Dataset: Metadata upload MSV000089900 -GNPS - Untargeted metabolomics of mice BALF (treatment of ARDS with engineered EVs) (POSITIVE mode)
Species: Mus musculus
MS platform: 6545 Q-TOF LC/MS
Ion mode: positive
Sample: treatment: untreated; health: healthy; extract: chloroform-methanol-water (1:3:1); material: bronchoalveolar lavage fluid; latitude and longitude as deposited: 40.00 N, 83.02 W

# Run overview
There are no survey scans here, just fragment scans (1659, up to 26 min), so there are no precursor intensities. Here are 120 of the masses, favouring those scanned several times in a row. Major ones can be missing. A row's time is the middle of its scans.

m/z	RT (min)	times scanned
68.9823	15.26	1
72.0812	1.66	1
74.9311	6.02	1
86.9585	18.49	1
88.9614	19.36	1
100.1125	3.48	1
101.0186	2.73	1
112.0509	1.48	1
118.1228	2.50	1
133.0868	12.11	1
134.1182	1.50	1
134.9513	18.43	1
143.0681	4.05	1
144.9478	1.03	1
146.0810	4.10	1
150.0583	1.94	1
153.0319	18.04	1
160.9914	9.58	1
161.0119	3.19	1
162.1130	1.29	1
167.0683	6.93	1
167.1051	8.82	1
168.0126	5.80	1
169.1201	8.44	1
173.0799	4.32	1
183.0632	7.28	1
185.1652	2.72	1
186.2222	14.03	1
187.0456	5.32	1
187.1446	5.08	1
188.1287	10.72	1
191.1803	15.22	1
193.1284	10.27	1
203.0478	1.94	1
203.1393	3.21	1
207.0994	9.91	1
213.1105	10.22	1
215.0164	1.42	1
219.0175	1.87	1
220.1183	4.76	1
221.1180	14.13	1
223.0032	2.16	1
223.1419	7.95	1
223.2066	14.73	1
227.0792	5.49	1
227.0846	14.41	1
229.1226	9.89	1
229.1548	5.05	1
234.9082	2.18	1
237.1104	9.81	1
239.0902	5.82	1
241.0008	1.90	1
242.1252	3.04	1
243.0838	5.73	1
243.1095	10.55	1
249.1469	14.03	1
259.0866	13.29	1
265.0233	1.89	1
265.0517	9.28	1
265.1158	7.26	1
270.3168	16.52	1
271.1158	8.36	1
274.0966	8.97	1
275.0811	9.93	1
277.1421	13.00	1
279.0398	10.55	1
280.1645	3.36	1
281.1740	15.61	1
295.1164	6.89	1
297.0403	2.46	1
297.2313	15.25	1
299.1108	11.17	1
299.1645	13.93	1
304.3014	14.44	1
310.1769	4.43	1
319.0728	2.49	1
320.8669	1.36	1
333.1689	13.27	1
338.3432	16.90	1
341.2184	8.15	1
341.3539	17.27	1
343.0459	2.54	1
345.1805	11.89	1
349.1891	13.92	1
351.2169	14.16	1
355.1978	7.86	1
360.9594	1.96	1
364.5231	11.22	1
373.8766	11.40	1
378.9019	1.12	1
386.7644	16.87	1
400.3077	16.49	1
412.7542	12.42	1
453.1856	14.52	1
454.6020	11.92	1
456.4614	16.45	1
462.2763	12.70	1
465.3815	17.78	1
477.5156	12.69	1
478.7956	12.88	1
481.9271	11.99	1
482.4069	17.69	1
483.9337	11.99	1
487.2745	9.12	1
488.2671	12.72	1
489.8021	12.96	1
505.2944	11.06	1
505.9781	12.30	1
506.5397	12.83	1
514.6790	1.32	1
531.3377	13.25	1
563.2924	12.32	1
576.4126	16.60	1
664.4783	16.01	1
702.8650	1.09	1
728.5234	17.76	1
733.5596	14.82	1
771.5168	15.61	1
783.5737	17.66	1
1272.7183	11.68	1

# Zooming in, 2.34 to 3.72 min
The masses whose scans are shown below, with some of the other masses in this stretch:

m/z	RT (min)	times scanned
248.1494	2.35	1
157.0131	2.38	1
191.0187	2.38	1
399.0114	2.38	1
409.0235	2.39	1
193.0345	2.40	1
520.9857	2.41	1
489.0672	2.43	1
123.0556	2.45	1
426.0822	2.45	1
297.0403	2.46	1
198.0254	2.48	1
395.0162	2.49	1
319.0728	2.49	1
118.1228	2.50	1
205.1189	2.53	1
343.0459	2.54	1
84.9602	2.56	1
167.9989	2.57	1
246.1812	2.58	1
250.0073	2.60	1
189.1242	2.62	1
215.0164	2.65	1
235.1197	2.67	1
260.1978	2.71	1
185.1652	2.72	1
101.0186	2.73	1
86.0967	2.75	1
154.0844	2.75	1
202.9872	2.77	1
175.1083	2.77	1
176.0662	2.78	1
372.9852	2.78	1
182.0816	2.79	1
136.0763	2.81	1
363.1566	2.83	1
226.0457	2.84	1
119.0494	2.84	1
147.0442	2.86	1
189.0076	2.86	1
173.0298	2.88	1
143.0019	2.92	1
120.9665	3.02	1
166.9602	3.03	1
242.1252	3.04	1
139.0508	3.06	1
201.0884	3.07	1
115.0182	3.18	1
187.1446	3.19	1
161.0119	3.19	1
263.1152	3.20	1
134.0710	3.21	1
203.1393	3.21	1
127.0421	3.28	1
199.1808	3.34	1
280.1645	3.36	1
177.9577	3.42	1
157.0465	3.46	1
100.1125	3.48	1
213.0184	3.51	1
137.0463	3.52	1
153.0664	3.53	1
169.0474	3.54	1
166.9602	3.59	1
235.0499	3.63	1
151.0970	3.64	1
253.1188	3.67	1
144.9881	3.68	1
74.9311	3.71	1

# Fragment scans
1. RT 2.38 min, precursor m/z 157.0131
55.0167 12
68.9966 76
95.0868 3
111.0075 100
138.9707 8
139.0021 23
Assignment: Ion formula C6H5O5+; adduct and structure open. Estimated probability 1.00.
Assigned peaks:
- 111.0075 C5H3O3+ loss of CH2O2
- 68.9966 C3HO2+ loss of C3H4O3
- 55.0167 C3H3O+

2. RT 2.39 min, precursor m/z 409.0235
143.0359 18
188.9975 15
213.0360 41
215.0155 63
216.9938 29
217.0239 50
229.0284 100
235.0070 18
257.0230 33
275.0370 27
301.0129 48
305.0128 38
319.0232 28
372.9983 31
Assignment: Reads as iron adduct ion (FeC16H17O9+). Estimated probability 0.76.

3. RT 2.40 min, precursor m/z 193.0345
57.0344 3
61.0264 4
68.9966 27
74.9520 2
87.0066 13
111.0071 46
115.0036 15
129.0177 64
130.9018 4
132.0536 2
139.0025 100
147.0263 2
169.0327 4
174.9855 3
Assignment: Neutral formula C6H8O7 ([M+H]+); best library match Citric acid, SMILES O=C(O)CC(O)(CC(=O)O)C(=O)O. (Organic acids and derivatives > Carboxylic acids and derivatives).
Assigned peaks:
- 129.0177 C5H5O4+ loss of CH2O2 + H2O
- 115.0036 C4H3O4+ loss of C2H6O3
- 111.0071 C5H3O3+
- 87.0066 C3H3O3+
- 68.9966 C3HO2+

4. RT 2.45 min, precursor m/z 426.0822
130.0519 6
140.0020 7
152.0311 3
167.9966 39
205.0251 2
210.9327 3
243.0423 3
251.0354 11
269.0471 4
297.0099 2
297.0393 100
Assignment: Likely metal adduct ion. Estimated probability 0.55.

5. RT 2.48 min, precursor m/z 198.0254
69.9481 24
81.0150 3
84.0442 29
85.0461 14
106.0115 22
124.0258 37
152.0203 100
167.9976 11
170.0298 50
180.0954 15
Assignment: Mass differences fit CO to 170.0298, CH2O2 to 152.0203. Ranked ion formulas (unconfirmed): C5H12NO3S2+, score 0.73. Top candidate: [M+H]+ of C5H11NO3S2. Under C5H12NO3S2+: fragment formulas: 170.0298 C4H12NO2S2+, 152.0203 C4H10NOS2+, 124.0258 C3H10NS2+, 84.0442 C4H6NO+.

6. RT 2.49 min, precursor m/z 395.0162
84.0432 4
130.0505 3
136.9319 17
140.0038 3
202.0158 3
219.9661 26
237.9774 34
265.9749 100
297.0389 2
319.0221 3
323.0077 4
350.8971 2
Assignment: Likely inorganic or metal-containing ion. Estimated probability 0.80.

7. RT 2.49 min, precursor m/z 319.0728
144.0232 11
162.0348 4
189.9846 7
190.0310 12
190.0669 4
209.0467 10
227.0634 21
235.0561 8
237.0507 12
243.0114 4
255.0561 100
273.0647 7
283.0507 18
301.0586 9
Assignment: Mass differences fit 2 H2O to 283.0507, CH2O2 + H2O to 255.0561, C5H7NO3 to 190.0310. Ranked ion formulas (unconfirmed): C13H16N2NaO4S+, score 0.08.

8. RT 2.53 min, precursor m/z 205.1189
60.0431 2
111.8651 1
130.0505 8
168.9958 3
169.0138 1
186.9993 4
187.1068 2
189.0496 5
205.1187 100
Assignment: Mass differences fit H2O to 187.1068.

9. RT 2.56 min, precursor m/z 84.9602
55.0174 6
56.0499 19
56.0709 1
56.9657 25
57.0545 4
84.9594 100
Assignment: Mass differences fit CO to 56.9657.

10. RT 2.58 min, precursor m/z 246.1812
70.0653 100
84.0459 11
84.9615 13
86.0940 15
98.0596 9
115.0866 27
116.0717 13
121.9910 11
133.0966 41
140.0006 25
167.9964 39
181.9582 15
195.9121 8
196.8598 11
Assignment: Ion C11H24N3O3+, likely [M+H]+ of C11H23N3O3; structure open. Estimated probability 0.78. Likely class: Carboxylic acids and derivatives.
Assigned peaks:
- 133.0966 C5H13N2O2+
- 116.0717 C5H10NO2+
- 115.0866 C5H11N2O+
- 98.0596 C5H8NO+
- 70.0653 C4H8N+

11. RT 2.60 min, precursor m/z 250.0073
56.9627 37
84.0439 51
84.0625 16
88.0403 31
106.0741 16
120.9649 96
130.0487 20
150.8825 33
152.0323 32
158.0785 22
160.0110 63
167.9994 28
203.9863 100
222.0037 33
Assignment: Mass differences fit C5H7NO3 to 120.9649.

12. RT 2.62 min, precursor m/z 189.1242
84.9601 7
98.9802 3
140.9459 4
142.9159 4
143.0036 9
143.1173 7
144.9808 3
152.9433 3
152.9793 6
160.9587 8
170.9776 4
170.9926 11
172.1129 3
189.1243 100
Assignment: Ion formula C8H17N2O3+; adduct and structure open. A better scan would help confirm this.

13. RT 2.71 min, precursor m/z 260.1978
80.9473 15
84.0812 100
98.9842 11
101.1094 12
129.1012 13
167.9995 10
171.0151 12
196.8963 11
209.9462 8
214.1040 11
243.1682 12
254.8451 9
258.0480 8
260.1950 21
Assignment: [M+H]+ of C12H25N3O3; a weak lead is H-Lys-Leu-OH, CC(C)CC(NC(=O)C(N)CCCCN)C(=O)O or something close to it. Estimated probability 0.64. Likely class: Carboxylic acids and derivatives.
Ranked candidates for C12H25N3O3 [M+H]+:
- H-Lys-Leu-OH, CC(C)CC(NC(=O)C(N)CCCCN)C(=O)O 0.34
- not listed 0.66
Assigned peaks:
- 260.1950 precursor
- 129.1012 C6H13N2O+
- 84.0812 C5H10N+

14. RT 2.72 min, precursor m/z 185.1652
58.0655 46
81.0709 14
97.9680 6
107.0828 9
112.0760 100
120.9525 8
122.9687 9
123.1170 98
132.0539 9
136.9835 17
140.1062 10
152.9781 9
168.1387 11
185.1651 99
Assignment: Ion formula C10H21N2O+; adduct and structure open. Estimated probability 1.00.
Assigned peaks:
- 185.1651 precursor
- 168.1387 C10H18NO+ loss of NH3
- 140.1062 C8H14NO+ loss of C2H7N
- 123.1170 C9H15+ loss of CH6N2O
- 112.0760 C6H10NO+ loss of C4H11N
- 81.0709 C6H9+
- 58.0655 C3H8N+

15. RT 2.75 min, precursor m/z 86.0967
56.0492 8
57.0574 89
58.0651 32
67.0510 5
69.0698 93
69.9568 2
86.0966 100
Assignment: Ion formula C5H12N+; adduct and structure open. May be an in-source fragment. Estimated probability 1.00.
Assigned peaks:
- 86.0966 precursor
- 69.0698 C5H9+ loss of NH3
- 58.0651 C3H8N+ loss of C2H4
- 56.0492 C3H6N+ loss of C2H6

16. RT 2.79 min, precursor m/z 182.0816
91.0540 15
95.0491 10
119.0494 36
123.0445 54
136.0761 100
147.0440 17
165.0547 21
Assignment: [M+H]+ of Tyrosine (C9H11NO3); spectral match. O=C(O)C(N)Cc1ccc(O)cc1. Belongs to Organic acids and derivatives > Carboxylic acids and derivatives.
Assigned peaks:
- 165.0547 C9H9O3+ loss of NH3
- 147.0440 C9H7O2+ loss of H2O + NH3
- 136.0761 C8H10NO+ loss of CH2O2
- 123.0445 C7H7O2+ loss of C2H5NO
- 119.0494 C8H7O+ loss of CH5NO2
- 95.0491 C6H7O+ loss of C3H5NO2
- 91.0540 C7H7+ loss of C2H5NO3

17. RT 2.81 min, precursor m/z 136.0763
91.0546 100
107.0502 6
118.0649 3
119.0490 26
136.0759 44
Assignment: Ion formula C8H10NO+; adduct and structure open. May be an in-source fragment. Estimated probability 1.00.
Assigned peaks:
- 136.0759 precursor
- 119.0490 C8H7O+ loss of NH3
- 107.0502 C7H7O+ loss of CH3N
- 91.0546 C7H7+ loss of CH3NO

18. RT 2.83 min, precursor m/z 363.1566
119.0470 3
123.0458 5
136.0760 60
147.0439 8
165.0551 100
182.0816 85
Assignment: Comes out with scan 16, and the two masses fit one molecule, C9H11NO3, as [M+H]+ there and [2M+H]+ here. That would make the ion C18H23N2O6+.
Assigned peaks:
- 182.0816 C9H12NO3+
- 165.0551 C9H9O3+
- 147.0439 C9H7O2+
- 136.0760 C8H10NO+

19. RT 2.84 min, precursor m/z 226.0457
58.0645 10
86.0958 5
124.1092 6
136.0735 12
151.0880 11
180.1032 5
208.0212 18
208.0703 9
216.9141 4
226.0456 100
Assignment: Elutes with scan 16, and together they fit one molecule, C9H11NO3, as [M+H]+ there and [M+2Na-H]+ here. Without that clue: No annotation.

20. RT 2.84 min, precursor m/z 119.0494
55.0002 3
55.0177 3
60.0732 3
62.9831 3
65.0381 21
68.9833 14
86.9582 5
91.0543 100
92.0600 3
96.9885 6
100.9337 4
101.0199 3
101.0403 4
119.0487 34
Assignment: Ion formula C8H7O+; adduct and structure open. May be an in-source fragment. Estimated probability 0.92.
Assigned peaks:
- 119.0487 precursor
- 91.0543 C7H7+ loss of CO
- 65.0381 C5H5+ loss of C3H2O

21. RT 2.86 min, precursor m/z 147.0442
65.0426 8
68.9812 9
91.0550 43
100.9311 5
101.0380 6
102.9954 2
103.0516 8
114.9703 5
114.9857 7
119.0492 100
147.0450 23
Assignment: Ion formula C9H7O2+; adduct and structure open. Estimated probability 1.00.
Assigned peaks:
- 147.0450 precursor
- 119.0492 C8H7O+ loss of CO
- 101.0380 C8H5+ loss of CH2O2
- 91.0550 C7H7+ loss of C2O2

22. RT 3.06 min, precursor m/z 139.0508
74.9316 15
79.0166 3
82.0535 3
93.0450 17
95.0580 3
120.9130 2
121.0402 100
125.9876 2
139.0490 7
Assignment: [M+H]+ of C6H6N2O2; probably Urocanic acid, O=C(O)C=Cc1cnc[nH]1 or a near isomer. Estimated probability 0.73. Likely class: Azoles.
Ranked candidates for C6H6N2O2 [M+H]+:
- Urocanic acid, O=C(O)C=Cc1cnc[nH]1 0.39
- not listed 0.61
Assigned peaks:
- 139.0490 precursor
- 121.0402 C6H5N2O+ loss of H2O
- 93.0450 C5H5N2+ loss of CH2O2

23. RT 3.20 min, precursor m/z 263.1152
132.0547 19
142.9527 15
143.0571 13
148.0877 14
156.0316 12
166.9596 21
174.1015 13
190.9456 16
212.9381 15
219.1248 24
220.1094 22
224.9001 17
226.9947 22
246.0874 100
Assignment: Mass differences fit NH3 to 246.0874, HNCO to 220.1094, CO2 to 219.1248. Ranked ion formulas (unconfirmed): C12H15N4O3+, score 0.83; C15H16N2NaO+, score 0.09. Top candidate: [M+H]+ of C12H14N4O3. Under C12H15N4O3+: assigned ions: 246.0874 C12H12N3O3+, 220.1094 C11H14N3O2+, 219.1248 C11H15N4O+, 174.1015 C10H12N3+, 148.0877 C8H10N3+, 143.0571 C4H7N4O2+, 132.0547 C7H6N3+.

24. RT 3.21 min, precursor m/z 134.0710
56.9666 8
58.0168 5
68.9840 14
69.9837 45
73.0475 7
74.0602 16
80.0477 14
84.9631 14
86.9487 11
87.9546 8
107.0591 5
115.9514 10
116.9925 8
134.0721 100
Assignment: Mass differences fit HCN to 107.0591.

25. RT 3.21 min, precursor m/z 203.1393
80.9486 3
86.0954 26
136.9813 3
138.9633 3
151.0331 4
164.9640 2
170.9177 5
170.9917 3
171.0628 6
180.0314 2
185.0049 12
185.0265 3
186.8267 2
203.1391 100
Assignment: Ion formula probably C9H19N2O3+. Another ion of the same compound would help confirm this.

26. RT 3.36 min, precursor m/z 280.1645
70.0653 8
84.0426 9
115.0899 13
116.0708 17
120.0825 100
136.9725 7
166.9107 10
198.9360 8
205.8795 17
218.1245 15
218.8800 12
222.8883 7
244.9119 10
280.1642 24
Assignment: Unknown.

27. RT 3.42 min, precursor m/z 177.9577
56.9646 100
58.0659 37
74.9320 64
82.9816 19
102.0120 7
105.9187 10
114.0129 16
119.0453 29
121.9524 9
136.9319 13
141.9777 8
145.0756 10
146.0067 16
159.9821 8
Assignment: Unknown.

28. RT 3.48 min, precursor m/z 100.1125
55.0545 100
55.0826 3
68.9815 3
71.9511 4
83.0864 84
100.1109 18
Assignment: Ion formula C6H14N+; adduct and structure open. Estimated probability 0.92. Likely class: Organonitrogen compounds.
Assigned peaks:
- 100.1109 precursor
- 83.0864 C6H11+ loss of NH3
- 55.0545 C4H7+ loss of C2H7N

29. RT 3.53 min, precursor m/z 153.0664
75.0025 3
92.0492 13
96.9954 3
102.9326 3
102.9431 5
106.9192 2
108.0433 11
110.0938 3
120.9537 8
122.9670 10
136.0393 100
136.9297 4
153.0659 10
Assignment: Mass differences fit NH3 to 136.0393. Ranked ion formulas (unconfirmed): C7H9N2O2+, score 0.97. Top candidate: [M+H]+ of C7H8N2O2. Under C7H9N2O2+: fragment formulas: 136.0393 C7H6NO2+, 108.0433 C6H6NO+, 92.0492 C6H6N+.

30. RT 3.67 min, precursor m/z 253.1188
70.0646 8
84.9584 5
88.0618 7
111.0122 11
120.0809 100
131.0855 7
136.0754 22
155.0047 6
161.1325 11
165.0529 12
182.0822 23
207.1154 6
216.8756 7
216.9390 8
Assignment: Ranked ion formulas (unconfirmed): C12H17N2O4+, score 0.43.

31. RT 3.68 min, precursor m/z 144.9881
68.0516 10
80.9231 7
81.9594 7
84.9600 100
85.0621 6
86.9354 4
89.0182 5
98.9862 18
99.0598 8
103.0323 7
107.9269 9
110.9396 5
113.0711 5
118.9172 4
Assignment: Likely inorganic or metal-containing ion. Estimated probability 0.80.

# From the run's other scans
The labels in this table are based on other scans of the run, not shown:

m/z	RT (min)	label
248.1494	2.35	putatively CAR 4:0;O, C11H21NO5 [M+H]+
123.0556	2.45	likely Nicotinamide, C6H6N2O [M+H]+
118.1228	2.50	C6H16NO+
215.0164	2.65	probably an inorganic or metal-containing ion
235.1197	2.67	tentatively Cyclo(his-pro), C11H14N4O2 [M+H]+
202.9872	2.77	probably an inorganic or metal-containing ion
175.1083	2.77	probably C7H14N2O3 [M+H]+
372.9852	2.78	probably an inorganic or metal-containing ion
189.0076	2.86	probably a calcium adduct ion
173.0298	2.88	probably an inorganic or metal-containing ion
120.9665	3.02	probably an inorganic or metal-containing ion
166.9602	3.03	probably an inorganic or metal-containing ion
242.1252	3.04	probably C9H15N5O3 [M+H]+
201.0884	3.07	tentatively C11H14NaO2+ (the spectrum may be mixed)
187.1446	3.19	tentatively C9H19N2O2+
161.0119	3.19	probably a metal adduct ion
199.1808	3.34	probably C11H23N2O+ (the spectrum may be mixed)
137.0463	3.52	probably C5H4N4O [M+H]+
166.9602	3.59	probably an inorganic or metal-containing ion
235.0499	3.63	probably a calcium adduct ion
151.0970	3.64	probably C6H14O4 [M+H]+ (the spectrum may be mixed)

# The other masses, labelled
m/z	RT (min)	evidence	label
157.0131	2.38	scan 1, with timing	probably [M+H-2H2O]+ of the molecule that gives 193.0345 (putatively Citric acid)
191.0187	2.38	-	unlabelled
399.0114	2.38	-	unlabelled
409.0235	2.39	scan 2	probably an iron adduct ion
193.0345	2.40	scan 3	putatively Citric acid, C6H8O7 [M+H]+
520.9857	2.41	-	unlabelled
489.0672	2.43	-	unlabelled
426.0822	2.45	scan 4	probably a metal adduct ion
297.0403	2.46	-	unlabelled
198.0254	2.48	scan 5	unlabelled
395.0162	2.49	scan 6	probably an inorganic or metal-containing ion
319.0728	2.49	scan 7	unlabelled
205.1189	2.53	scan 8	unlabelled
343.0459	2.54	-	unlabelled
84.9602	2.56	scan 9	unlabelled
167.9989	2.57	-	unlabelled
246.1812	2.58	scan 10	probably C11H23N3O3 [M+H]+
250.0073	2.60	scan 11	unlabelled
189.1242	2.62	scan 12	probably C8H17N2O3+
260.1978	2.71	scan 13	tentatively H-Lys-Leu-OH or an isomer, C12H25N3O3 [M+H]+
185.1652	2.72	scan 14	C10H21N2O+
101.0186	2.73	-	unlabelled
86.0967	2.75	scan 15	C5H12N+
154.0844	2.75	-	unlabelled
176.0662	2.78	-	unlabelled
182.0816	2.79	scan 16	putatively Tyrosine, C9H11NO3 [M+H]+
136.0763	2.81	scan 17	C8H10NO+
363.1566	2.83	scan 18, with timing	probably [2M+H]+ of the molecule that gives 182.0816 (putatively Tyrosine)
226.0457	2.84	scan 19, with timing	probably [M+2Na-H]+ of the molecule that gives 182.0816 (putatively Tyrosine)
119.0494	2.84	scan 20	probably C8H7O+
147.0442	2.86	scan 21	C9H7O2+
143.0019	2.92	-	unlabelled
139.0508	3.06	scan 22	likely Urocanic acid or an isomer, C6H6N2O2 [M+H]+
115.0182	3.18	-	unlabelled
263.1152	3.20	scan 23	unlabelled
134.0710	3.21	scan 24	unlabelled
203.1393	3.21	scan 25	tentatively C9H19N2O3+
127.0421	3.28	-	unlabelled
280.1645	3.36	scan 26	unlabelled
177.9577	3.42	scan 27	unlabelled
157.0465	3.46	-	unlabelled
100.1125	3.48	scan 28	C6H14N+
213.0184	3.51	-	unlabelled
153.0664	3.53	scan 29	unlabelled
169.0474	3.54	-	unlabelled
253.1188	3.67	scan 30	unlabelled
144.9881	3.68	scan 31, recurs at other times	probably an inorganic or metal-containing ion (perhaps background, or a peak's tail)
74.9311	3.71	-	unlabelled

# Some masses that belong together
- At 2.40 min, 2 masses probably come from one molecule, putatively Citric acid (C6H8O7): 193.0345 [M+H]+ and 157.0131 [M+H-2H2O]+.
- At 2.79 min, 3 masses probably come from one molecule, putatively Tyrosine (C9H11NO3): 182.0816 [M+H]+, 226.0457 [M+2Na-H]+ and 363.1566 [2M+H]+.